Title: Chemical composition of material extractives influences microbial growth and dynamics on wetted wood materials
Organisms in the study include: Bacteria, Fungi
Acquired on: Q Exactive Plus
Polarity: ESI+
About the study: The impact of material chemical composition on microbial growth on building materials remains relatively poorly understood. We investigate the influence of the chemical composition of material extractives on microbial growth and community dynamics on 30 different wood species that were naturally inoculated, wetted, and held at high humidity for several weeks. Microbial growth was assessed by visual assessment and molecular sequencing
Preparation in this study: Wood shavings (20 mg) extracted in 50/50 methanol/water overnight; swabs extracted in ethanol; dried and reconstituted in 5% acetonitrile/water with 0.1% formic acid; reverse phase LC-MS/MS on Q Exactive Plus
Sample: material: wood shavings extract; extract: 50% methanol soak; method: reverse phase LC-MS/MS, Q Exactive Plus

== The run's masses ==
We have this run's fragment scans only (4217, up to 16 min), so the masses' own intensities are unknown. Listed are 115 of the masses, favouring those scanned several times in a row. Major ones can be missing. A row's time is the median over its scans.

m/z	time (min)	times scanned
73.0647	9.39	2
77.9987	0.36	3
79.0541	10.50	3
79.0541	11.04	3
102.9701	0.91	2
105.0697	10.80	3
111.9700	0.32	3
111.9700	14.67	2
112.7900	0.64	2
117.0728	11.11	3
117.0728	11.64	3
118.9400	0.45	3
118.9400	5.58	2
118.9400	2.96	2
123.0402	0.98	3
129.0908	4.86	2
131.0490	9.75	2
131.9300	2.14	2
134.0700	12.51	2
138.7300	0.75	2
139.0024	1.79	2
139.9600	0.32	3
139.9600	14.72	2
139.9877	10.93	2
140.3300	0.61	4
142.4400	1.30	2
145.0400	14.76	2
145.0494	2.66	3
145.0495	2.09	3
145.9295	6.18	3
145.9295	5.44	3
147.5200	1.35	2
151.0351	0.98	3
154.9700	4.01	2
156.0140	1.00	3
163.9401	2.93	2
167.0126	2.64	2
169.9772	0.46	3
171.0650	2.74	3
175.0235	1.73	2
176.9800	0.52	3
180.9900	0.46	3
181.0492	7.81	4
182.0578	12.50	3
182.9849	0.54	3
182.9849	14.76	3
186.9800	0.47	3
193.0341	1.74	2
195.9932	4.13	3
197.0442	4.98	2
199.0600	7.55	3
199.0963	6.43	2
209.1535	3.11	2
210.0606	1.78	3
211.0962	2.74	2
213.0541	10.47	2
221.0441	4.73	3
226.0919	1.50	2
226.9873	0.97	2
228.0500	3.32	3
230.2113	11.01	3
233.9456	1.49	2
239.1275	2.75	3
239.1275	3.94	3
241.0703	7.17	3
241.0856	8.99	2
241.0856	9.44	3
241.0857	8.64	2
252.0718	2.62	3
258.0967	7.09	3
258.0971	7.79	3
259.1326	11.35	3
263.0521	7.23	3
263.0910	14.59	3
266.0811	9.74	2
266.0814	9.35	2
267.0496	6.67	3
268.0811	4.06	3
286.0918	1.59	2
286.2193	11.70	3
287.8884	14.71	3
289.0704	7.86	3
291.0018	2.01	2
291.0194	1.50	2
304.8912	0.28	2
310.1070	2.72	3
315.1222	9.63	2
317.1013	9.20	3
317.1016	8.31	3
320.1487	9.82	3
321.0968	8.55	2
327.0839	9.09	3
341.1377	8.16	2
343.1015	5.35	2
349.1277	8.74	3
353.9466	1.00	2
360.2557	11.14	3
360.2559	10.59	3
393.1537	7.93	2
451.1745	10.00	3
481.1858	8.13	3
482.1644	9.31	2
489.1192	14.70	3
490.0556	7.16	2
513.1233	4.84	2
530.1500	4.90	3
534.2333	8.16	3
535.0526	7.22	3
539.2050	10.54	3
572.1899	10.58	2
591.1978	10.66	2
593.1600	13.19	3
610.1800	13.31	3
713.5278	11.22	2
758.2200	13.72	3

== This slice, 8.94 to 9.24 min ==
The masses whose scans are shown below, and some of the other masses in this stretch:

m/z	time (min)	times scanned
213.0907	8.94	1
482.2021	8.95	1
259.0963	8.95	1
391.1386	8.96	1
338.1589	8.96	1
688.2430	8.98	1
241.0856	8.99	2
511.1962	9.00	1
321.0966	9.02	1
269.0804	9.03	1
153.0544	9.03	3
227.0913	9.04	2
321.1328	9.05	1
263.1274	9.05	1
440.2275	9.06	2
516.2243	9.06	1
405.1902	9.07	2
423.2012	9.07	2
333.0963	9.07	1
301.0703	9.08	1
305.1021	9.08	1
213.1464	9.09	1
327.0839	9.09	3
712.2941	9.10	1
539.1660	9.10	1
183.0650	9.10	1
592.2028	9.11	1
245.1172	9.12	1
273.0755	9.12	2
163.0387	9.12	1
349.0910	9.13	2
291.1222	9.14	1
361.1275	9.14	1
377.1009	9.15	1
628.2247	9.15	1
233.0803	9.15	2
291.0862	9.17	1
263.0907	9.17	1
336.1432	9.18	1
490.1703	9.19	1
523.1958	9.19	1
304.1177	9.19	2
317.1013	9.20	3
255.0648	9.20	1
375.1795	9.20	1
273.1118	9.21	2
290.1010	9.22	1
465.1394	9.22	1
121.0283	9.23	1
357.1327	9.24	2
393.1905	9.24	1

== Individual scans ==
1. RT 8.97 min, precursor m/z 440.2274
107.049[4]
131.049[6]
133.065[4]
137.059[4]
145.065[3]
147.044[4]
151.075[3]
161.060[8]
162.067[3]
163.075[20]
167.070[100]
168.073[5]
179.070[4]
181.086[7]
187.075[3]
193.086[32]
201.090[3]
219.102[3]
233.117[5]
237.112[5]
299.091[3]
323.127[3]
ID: Tentatively 5,5'-Dimethoxysecoisolariciresinol, COc1cc(CC(CO)C(CO)Cc2cc(OC)c(O)c(OC)c2)cc(OC)c1O (C22H30O8, [M+NH4]+).
Annotated peaks: 107.049 C7H7O+; 131.049 C9H7O+; 137.059 C8H9O2+; 147.044 C9H7O2+; 161.060 C10H9O2+; 163.075 C10H11O2+; 167.070 C9H11O3+; 181.086 C10H13O3+; 193.086 C11H13O3+; 233.117 C14H17O3+; 237.112 C13H17O4+
Chance of each structure for C22H30O8 [M+NH4]+: 5,5'-Dimethoxysecoisolariciresinol, COc1cc(CC(CO)C(CO)Cc2cc(OC)c(O)c(OC)c2)cc(OC)c1O 0.53; other 0.47

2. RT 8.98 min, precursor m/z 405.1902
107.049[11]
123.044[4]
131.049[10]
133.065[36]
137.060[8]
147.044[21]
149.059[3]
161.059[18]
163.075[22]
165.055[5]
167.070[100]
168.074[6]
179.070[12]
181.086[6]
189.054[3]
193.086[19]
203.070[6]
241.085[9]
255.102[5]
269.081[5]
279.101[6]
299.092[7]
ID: Appears at about the same time as scan 1, and together they fit one molecule, C22H30O8, as [M+NH4]+ there and [M+H-H2O]+ here. That would make the ion C22H29O7+.
Annotated peaks: 107.049 C7H7O+; 123.044 C7H7O2+; 131.049 C9H7O+; 133.065 C9H9O+; 137.060 C8H9O2+; 147.044 C9H7O2+; 161.059 C10H9O2+; 163.075 C10H11O2+; 165.055 C9H9O3+; 167.070 C9H11O3+; 179.070 C10H11O3+; 181.086 C10H13O3+; 193.086 C11H13O3+; 203.070 C12H11O3+; 241.085 C15H13O3+; 255.102 C16H15O3+

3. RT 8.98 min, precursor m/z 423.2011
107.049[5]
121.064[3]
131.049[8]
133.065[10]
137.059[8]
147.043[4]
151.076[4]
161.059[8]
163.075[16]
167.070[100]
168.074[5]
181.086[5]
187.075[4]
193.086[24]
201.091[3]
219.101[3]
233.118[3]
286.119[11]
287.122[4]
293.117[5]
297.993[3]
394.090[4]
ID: Appears at about the same time as scan 1, and together they fit one molecule, C22H30O8, as [M+NH4]+ there and [M+H]+ here. Tentatively 5,5'-Dimethoxysecoisolariciresinol, COc1cc(CC(CO)C(CO)Cc2cc(OC)c(O)c(OC)c2)cc(OC)c1O (C22H30O8, [M+H]+).
Annotated peaks: 107.049 C7H7O+; 131.049 C9H7O+; 133.065 C9H9O+; 137.059 C8H9O2+; 147.043 C9H7O2+; 151.076 C9H11O2+; 161.059 C10H9O2+; 163.075 C10H11O2+; 167.070 C9H11O3+; 181.086 C10H13O3+; 187.075 C12H11O2+; 193.086 C11H13O3+; 293.117 C19H17O3+
Chance of each structure for C22H30O8 [M+H]+: 5,5'-Dimethoxysecoisolariciresinol, COc1cc(CC(CO)C(CO)Cc2cc(OC)c(O)c(OC)c2)cc(OC)c1O 0.55; COc1cc(CC(O)C(O)CC(O)CCc2cc(OC)c(O)c(OC)c2)ccc1O 0.04; other 0.41

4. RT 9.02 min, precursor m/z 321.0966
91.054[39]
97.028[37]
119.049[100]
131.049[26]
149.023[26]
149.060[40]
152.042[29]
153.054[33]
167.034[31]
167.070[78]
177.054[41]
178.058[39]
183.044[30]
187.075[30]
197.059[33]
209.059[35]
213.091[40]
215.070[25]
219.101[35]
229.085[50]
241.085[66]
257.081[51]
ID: Best ion formula, uncertain: C16H17O7+.
Annotated peaks: 91.054 C7H7+; 97.028 C5H5O2+; 119.049 C8H7O+; 131.049 C9H7O+; 149.023 C8H5O3+; 149.060 C9H9O2+; 153.054 C8H9O3+; 167.034 C8H7O4+; 167.070 C9H11O3+; 177.054 C10H9O3+; 183.044 C12H7O2+; 187.075 C12H11O2+; 197.059 C13H9O2+; 209.059 C14H9O2+; 213.091 C14H13O2+; 215.070 C13H11O3+; 219.101 C13H15O3+; 229.085 C14H13O3+; 241.085 C15H13O3+; 257.081 C15H13O4+

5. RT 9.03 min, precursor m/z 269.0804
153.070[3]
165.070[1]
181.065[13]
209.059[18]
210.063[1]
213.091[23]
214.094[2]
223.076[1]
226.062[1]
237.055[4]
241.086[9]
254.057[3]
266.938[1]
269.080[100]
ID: C16H13O4+; most likely C16H12O4 as [M+H]+. No structure assigned.
Annotated peaks: 153.070 C12H9+; 181.065 C13H9O+; 209.059 C14H9O2+; 213.091 C14H13O2+; 237.055 C15H9O3+; 241.086 C15H13O3+; 269.080 precursor

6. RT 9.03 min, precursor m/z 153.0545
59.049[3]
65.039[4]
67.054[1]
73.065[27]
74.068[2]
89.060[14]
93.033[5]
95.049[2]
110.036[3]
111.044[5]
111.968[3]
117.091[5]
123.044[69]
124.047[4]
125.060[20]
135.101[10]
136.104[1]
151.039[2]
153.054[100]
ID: Ion formula C8H9O3+; adduct and structure open.
Annotated peaks: 65.039 C5H5+; 93.033 C6H5O+; 111.044 C6H7O2+; 123.044 C7H7O2+; 125.060 C7H9O2+; 153.054 precursor
Chance of each structure for C8H8O3 [M+H]+: Vanillin, COc1cc(C=O)ccc1O 0.19; 2-(methoxymethyl)cyclohexa-2,5-diene-1,4-dione, COCC1=CC(=O)C=CC1=O 0.12; 3,4-Methylenedioxyanisole, COc1ccc2c(c1)OCO2 0.08; 4-Hydroxy-2-methoxybenzaldehyde, COc1cc(O)ccc1C=O 0.06; COc1cccc2c1OCO2 0.04; other 0.51

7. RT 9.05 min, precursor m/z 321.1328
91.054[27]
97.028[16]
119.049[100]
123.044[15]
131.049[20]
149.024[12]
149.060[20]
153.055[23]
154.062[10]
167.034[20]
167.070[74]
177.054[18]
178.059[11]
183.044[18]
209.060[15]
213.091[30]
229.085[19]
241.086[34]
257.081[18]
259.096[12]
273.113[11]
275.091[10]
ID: Best ion formula, uncertain: C17H21O6+.
Annotated peaks: 91.054 C7H7+; 97.028 C5H5O2+; 119.049 C8H7O+; 123.044 C7H7O2+; 131.049 C9H7O+; 149.024 C8H5O3+; 149.060 C9H9O2+; 153.055 C8H9O3+; 167.034 C8H7O4+; 167.070 C9H11O3+; 177.054 C10H9O3+; 209.060 C14H9O2+; 213.091 C14H13O2+; 229.085 C14H13O3+; 241.086 C15H13O3+; 257.081 C15H13O4+; 259.096 C15H15O4+; 273.113 C16H17O4+; 275.091 C15H15O5+
Chance of each structure for C17H20O6 [M+H]+: Oleacein, CC=C(C=O)C(CC=O)CC(=O)OCCc1ccc(O)c(O)c1 0.13; other 0.87

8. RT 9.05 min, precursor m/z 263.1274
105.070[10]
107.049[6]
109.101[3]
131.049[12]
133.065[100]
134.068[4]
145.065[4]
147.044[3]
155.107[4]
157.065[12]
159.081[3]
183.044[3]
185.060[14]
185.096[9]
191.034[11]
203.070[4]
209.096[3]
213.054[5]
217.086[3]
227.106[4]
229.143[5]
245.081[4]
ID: C15H19O4+; most likely C15H18O4 as [M+H]+. No structure assigned.
Annotated peaks: 105.070 C8H9+; 107.049 C7H7O+; 131.049 C9H7O+; 133.065 C9H9O+; 155.107 C9H15O2+; 157.065 C11H9O+; 185.060 C12H9O2+; 185.096 C13H13O+; 191.034 C10H7O4+; 203.070 C12H11O3+; 227.106 C15H15O2+
Chance of each structure for C15H18O4 [M+H]+: O=C1C=CCC(CC(O)CCc2ccc(O)cc2)O1 0.19; O=C1CC2CC(CC(CCc3ccc(O)cc3)O2)O1 0.12; other 0.69

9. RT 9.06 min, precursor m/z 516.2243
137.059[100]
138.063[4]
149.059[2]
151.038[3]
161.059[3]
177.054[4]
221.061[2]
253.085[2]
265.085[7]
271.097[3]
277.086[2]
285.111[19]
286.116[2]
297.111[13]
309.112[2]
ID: C27H34NO9+; most likely C27H30O9 as [M+NH4]+. No structure assigned.
Annotated peaks: 137.059 C8H9O2+; 265.085 C17H13O3+; 285.111 C17H17O4+; 297.111 C18H17O4+
Chance of each structure for C27H30O9 [M+NH4]+: COc1cc(C(CO)C(O)c2cc(OC)c3c(c2)C(CO)C(c2ccc(O)c(OC)c2)O3)ccc1O 0.45; other 0.55

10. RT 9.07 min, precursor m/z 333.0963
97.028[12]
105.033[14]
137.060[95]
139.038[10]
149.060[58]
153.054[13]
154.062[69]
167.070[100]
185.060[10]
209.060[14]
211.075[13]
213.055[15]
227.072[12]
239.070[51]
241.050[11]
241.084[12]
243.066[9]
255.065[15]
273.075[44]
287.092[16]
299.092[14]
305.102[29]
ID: Best ion formula, uncertain: C17H17O7+.
Annotated peaks: 97.028 C5H5O2+; 105.033 C7H5O+; 137.060 C8H9O2+; 139.038 C7H7O3+; 149.060 C9H9O2+; 153.054 C8H9O3+; 167.070 C9H11O3+; 185.060 C12H9O2+; 209.060 C14H9O2+; 211.075 C14H11O2+; 213.055 C13H9O3+; 227.072 C14H11O3+; 239.070 C15H11O3+; 241.050 C14H9O4+; 241.084 C15H13O3+; 243.066 C14H11O4+; 255.065 C15H11O4+; 273.075 C15H13O5+; 287.092 C16H15O5+; 305.102 C16H17O6+
Chance of each structure for C17H16O7 [M+H]+: parvisoflavanone, COc1c(O)ccc(C2COc3cc(O)cc(O)c3C2=O)c1OC 0.19; COc1cc(OC)c(C2COc3cc(O)cc(O)c3C2=O)cc1O 0.16; other 0.65

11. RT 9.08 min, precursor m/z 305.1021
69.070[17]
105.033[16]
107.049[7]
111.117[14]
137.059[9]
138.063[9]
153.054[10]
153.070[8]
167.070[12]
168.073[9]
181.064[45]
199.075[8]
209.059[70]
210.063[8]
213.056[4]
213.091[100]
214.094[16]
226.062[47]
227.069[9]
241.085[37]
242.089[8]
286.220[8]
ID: C16H17O6+; most likely C16H16O6 as [M+H]+. No structure assigned.
Annotated peaks: 69.070 C5H9+; 105.033 C7H5O+; 107.049 C7H7O+; 137.059 C8H9O2+; 153.054 C8H9O3+; 153.070 C12H9+; 167.070 C9H11O3+; 181.064 C13H9O+; 199.075 C13H11O2+; 209.059 C14H9O2+; 213.056 C13H9O3+; 213.091 C14H13O2+; 227.069 C14H11O3+; 241.085 C15H13O3+

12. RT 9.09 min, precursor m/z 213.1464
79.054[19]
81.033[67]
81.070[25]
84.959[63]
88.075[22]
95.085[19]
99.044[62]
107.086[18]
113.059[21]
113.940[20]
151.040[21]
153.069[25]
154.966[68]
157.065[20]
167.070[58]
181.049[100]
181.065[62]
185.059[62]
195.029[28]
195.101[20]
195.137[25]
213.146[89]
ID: Best ion formula, uncertain: C10H22NaO3+. This ion alone may not settle the call.

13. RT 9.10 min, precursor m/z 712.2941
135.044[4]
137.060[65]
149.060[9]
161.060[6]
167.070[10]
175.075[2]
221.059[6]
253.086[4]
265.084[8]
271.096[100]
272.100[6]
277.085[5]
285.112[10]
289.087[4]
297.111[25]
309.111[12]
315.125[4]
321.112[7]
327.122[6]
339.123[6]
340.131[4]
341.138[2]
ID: C37H46NO13+; most likely C37H42O13 as [M+NH4]+. No structure assigned.
Annotated peaks: 135.044 C8H7O2+; 137.060 C8H9O2+; 149.060 C9H9O2+; 161.060 C10H9O2+; 167.070 C9H11O3+; 221.059 C15H9O2+; 265.084 C17H13O3+; 271.096 C16H15O4+; 277.085 C18H13O3+; 285.112 C17H17O4+; 289.087 C19H13O3+; 297.111 C18H17O4+; 309.111 C19H17O4+; 321.112 C20H17O4+; 327.122 C19H19O5+; 339.123 C20H19O5+; 340.131 C23H18NO2+

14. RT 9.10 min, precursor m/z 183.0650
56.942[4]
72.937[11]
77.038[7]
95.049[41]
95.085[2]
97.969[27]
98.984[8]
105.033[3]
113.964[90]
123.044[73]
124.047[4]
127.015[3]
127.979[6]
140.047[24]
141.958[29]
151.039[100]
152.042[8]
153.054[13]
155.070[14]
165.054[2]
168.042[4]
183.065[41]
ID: C9H11O4+; most likely C9H10O4 as [M+H]+. No structure assigned.
Annotated peaks: 77.038 C6H5+; 95.049 C6H7O+; 123.044 C7H7O2+; 151.039 C8H7O3+; 153.054 C8H9O3+; 155.070 C8H11O3+; 183.065 precursor
Chance of each structure for C9H10O4 [M+H]+: Syringaldehyde, COc1cc(C=O)cc(OC)c1O 0.31; other 0.69

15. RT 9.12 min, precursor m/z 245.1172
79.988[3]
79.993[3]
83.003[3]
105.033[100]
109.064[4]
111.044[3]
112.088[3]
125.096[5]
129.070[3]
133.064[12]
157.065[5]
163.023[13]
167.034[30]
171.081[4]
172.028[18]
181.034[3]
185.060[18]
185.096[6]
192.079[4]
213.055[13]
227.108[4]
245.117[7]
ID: Best ion formula, uncertain: C15H17O3+.
Annotated peaks: 105.033 C7H5O+; 125.096 C8H13O+; 133.064 C9H9O+; 157.065 C11H9O+; 185.060 C12H9O2+; 185.096 C13H13O+; 227.108 C15H15O2+; 245.117 precursor

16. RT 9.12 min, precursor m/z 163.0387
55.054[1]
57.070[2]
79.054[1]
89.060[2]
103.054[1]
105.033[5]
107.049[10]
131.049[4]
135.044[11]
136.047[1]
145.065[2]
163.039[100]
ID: Ion formula C9H7O3+; adduct and structure open.
Annotated peaks: 79.054 C6H7+; 105.033 C7H5O+; 107.049 C7H7O+; 135.044 C8H7O2+; 163.039 precursor

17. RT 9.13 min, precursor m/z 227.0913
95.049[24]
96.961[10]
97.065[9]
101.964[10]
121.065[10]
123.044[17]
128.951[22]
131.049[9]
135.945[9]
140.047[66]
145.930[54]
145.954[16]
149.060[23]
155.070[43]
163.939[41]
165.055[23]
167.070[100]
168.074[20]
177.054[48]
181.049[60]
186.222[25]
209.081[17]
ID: C11H15O5+; most likely C11H14O5 as [M+H]+. No structure assigned.
Annotated peaks: 95.049 C6H7O+; 97.065 C6H9O+; 121.065 C8H9O+; 123.044 C7H7O2+; 131.049 C9H7O+; 149.060 C9H9O2+; 155.070 C8H11O3+; 165.055 C9H9O3+; 167.070 C9H11O3+; 177.054 C10H9O3+; 181.049 C9H9O4+; 209.081 C11H13O4+

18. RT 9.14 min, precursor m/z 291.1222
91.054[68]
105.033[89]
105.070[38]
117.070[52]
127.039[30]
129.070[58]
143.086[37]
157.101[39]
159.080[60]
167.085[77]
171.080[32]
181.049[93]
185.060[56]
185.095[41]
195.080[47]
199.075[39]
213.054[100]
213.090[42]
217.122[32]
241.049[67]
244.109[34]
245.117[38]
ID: C16H19O5+; most likely C16H18O5 as [M+H]+. No structure assigned.
Annotated peaks: 91.054 C7H7+; 105.033 C7H5O+; 105.070 C8H9+; 117.070 C9H9+; 127.039 C6H7O3+; 129.070 C10H9+; 143.086 C11H11+; 157.101 C12H13+; 159.080 C11H11O+; 167.085 C13H11+; 171.080 C12H11O+; 181.049 C9H9O4+; 185.060 C12H9O2+; 185.095 C13H13O+; 195.080 C14H11O+; 199.075 C13H11O2+; 213.054 C13H9O3+; 213.090 C14H13O2+; 217.122 C14H17O2+; 245.117 C15H17O3+

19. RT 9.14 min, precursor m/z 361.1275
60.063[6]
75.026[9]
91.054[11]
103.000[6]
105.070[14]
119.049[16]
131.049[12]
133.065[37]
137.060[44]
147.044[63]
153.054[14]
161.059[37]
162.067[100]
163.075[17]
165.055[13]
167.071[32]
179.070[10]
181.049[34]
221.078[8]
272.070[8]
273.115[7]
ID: C19H21O7+; most likely C19H20O7 as [M+H]+. No structure assigned.
Annotated peaks: 91.054 C7H7+; 105.070 C8H9+; 119.049 C8H7O+; 131.049 C9H7O+; 133.065 C9H9O+; 137.060 C8H9O2+; 147.044 C9H7O2+; 153.054 C8H9O3+; 161.059 C10H9O2+; 163.075 C10H11O2+; 165.055 C9H9O3+; 167.071 C9H11O3+; 179.070 C10H11O3+; 181.049 C9H9O4+; 273.115 C16H17O4+

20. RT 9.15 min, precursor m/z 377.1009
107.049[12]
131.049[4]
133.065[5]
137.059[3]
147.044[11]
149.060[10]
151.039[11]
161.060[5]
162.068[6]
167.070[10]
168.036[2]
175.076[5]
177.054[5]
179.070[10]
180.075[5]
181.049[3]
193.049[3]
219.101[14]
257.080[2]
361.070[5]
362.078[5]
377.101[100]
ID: C20H18NaO6+; most likely C20H18O6 as [M+Na]+. No structure assigned. This ion alone may not settle the call.
Annotated peaks: 107.049 C7H7O+; 131.049 C9H7O+; 133.065 C9H9O+; 147.044 C9H7O2+; 149.060 C9H9O2+; 151.039 C8H7O3+; 161.060 C10H9O2+; 167.070 C9H11O3+; 175.076 C11H11O2+; 177.054 C10H9O3+; 179.070 C10H11O3+; 361.070 C19H14NaO6+; 377.101 precursor

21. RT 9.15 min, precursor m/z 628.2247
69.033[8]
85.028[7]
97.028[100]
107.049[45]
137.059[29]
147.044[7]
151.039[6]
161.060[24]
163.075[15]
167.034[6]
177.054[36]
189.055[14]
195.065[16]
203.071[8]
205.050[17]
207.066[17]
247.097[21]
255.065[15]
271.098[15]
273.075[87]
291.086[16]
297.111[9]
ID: Best ion formula, uncertain: C28H38NO15+.
Annotated peaks: 69.033 C4H5O+; 85.028 C4H5O2+; 97.028 C5H5O2+; 107.049 C7H7O+; 137.059 C8H9O2+; 147.044 C9H7O2+; 151.039 C8H7O3+; 161.060 C10H9O2+; 163.075 C10H11O2+; 167.034 C8H7O4+; 177.054 C10H9O3+; 189.055 C11H9O3+; 195.065 C10H11O4+; 203.071 C12H11O3+; 205.050 C11H9O4+; 207.066 C11H11O4+; 247.097 C14H15O4+; 255.065 C15H11O4+; 271.098 C16H15O4+; 273.075 C15H13O5+; 291.086 C15H15O6+; 297.111 C18H17O4+
Chance of each structure for C28H34O15 [M+NH4]+: COc1cc(C(=O)OCC2(O)COC(OC3C(Oc4ccc(C(C)=O)cc4)OC(CO)C(O)C3O)C2O)cc(OC)c1O 0.09; COc1cc(C=CC(=O)OCC2(O)COC(OCC3OC(Oc4ccc(CO)cc4O)C(O)C(O)C3O)C2O)ccc1O 0.03; other 0.88

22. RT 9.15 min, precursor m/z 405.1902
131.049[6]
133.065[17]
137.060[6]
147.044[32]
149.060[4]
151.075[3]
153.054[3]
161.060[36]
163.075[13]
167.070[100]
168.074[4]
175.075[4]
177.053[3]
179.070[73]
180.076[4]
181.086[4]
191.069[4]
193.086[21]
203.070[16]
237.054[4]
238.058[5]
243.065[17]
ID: Appears at about the same time as scan 1, and the two masses fit one molecule, C22H30O8, as [M+NH4]+ there and [M+H-H2O]+ here. So this ion is probably C22H29O7+.
Annotated peaks: 131.049 C9H7O+; 133.065 C9H9O+; 137.060 C8H9O2+; 147.044 C9H7O2+; 149.060 C9H9O2+; 161.060 C10H9O2+; 163.075 C10H11O2+; 167.070 C9H11O3+; 179.070 C10H11O3+; 181.086 C10H13O3+; 193.086 C11H13O3+; 203.070 C12H11O3+; 243.065 C14H11O4+
Chance of each structure for C22H28O7 [M+H]+: COCC=Cc1ccc(OC(CO)C(OC)c2ccc(O)c(OC)c2)c(OC)c1 0.04; C=CCc1cc(OC)c(OC(C)C(O)c2cc(OC)c(O)c(OC)c2)c(OC)c1 0.04; COCC=Cc1ccc(OC(COC)C(O)c2ccc(O)c(OC)c2)c(OC)c1 0.04; other 0.88

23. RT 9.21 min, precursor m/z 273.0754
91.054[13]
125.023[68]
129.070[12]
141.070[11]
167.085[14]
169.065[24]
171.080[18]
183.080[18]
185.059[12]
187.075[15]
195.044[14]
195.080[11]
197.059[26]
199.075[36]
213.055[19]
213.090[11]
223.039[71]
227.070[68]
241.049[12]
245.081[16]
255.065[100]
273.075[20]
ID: C15H13O5+; most likely C15H12O5 as [M+H]+. No structure assigned.
Annotated peaks: 91.054 C7H7+; 125.023 C6H5O3+; 129.070 C10H9+; 141.070 C11H9+; 167.085 C13H11+; 169.065 C12H9O+; 171.080 C12H11O+; 183.080 C13H11O+; 185.059 C12H9O2+; 187.075 C12H11O2+; 195.044 C13H7O2+; 195.080 C14H11O+; 197.059 C13H9O2+; 199.075 C13H11O2+; 213.055 C13H9O3+; 227.070 C14H11O3+; 241.049 C14H9O4+; 245.081 C14H13O4+; 255.065 C15H11O4+; 273.075 precursor

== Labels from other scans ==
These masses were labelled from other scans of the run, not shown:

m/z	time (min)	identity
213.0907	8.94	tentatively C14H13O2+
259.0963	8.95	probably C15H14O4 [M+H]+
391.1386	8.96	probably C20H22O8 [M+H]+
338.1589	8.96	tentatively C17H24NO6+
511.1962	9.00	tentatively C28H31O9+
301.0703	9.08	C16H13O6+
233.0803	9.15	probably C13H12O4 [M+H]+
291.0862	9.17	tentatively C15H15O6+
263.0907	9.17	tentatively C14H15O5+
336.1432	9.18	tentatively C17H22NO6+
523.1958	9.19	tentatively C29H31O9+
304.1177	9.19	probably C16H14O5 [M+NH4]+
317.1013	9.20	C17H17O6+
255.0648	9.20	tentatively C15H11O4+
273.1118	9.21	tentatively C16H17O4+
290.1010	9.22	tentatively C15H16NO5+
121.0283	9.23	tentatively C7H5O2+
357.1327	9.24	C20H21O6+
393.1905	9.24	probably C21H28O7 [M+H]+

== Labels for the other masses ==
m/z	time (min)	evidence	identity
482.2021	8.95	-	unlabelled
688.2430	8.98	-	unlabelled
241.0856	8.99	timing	probably [M+H-H2O]+ of the molecule that gives 259.0963 (C15H14O4)
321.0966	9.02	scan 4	tentatively C16H17O7+
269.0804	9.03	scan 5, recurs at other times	probably C16H12O4 [M+H]+ (perhaps background, or a peak's tail)
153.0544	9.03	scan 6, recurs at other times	C8H9O3+ (perhaps background, or a peak's tail)
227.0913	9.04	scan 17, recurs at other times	probably C11H14O5 [M+H]+ (perhaps background, or a peak's tail)
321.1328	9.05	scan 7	tentatively C17H21O6+
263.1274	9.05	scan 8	probably C15H18O4 [M+H]+
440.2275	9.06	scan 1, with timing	probably [M+NH4]+ of the molecule that gives 423.2012 (tentatively 5,5'-Dimethoxysecoisolariciresinol)
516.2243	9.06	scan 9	probably C27H30O9 [M+NH4]+
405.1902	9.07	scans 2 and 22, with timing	probably [M+H-H2O]+ of the molecule that gives 423.2012 (tentatively 5,5'-Dimethoxysecoisolariciresinol)
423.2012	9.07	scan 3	tentatively 5,5'-Dimethoxysecoisolariciresinol, C22H30O8 [M+H]+
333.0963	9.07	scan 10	tentatively C17H17O7+
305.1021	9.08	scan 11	probably C16H16O6 [M+H]+
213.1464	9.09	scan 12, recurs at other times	tentatively C10H22NaO3+ (perhaps background, or a peak's tail)
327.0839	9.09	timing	probably [M+Na]+ of the molecule that gives 305.1021 (C16H16O6)
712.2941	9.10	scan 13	probably C37H42O13 [M+NH4]+
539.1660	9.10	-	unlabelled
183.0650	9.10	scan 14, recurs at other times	probably C9H10O4 [M+H]+ (perhaps background, or a peak's tail)
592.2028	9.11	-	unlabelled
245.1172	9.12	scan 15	tentatively C15H17O3+
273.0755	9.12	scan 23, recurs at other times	probably C15H12O5 [M+H]+ (perhaps background, or a peak's tail)
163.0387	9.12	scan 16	C9H7O3+
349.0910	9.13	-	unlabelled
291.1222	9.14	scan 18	probably C16H18O5 [M+H]+
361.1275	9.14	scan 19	probably C19H20O7 [M+H]+
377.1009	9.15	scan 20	probably C20H18O6 [M+Na]+
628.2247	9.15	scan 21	tentatively C28H38NO15+
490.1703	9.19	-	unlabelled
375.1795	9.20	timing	probably [M+H-H2O]+ of the molecule that gives 393.1905 (C21H28O7)
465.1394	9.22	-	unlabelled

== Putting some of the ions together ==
- At 8.95 min, 2 masses probably come from one molecule, C15H14O4: 259.0963 [M+H]+ and 241.0856 [M+H-H2O]+.
- At 9.07 min, 3 masses probably come from one molecule, tentatively 5,5'-Dimethoxysecoisolariciresinol (C22H30O8): 423.2012 [M+H]+, 440.2275 [M+NH4]+ and 405.1902 [M+H-H2O]+.
- At 9.08 min, 2 masses probably come from one molecule, C16H16O6: 305.1021 [M+H]+ and 327.0839 [M+Na]+.
- At 9.24 min, 2 masses probably come from one molecule, C21H28O7: 393.1905 [M+H]+ and 375.1795 [M+H-H2O]+.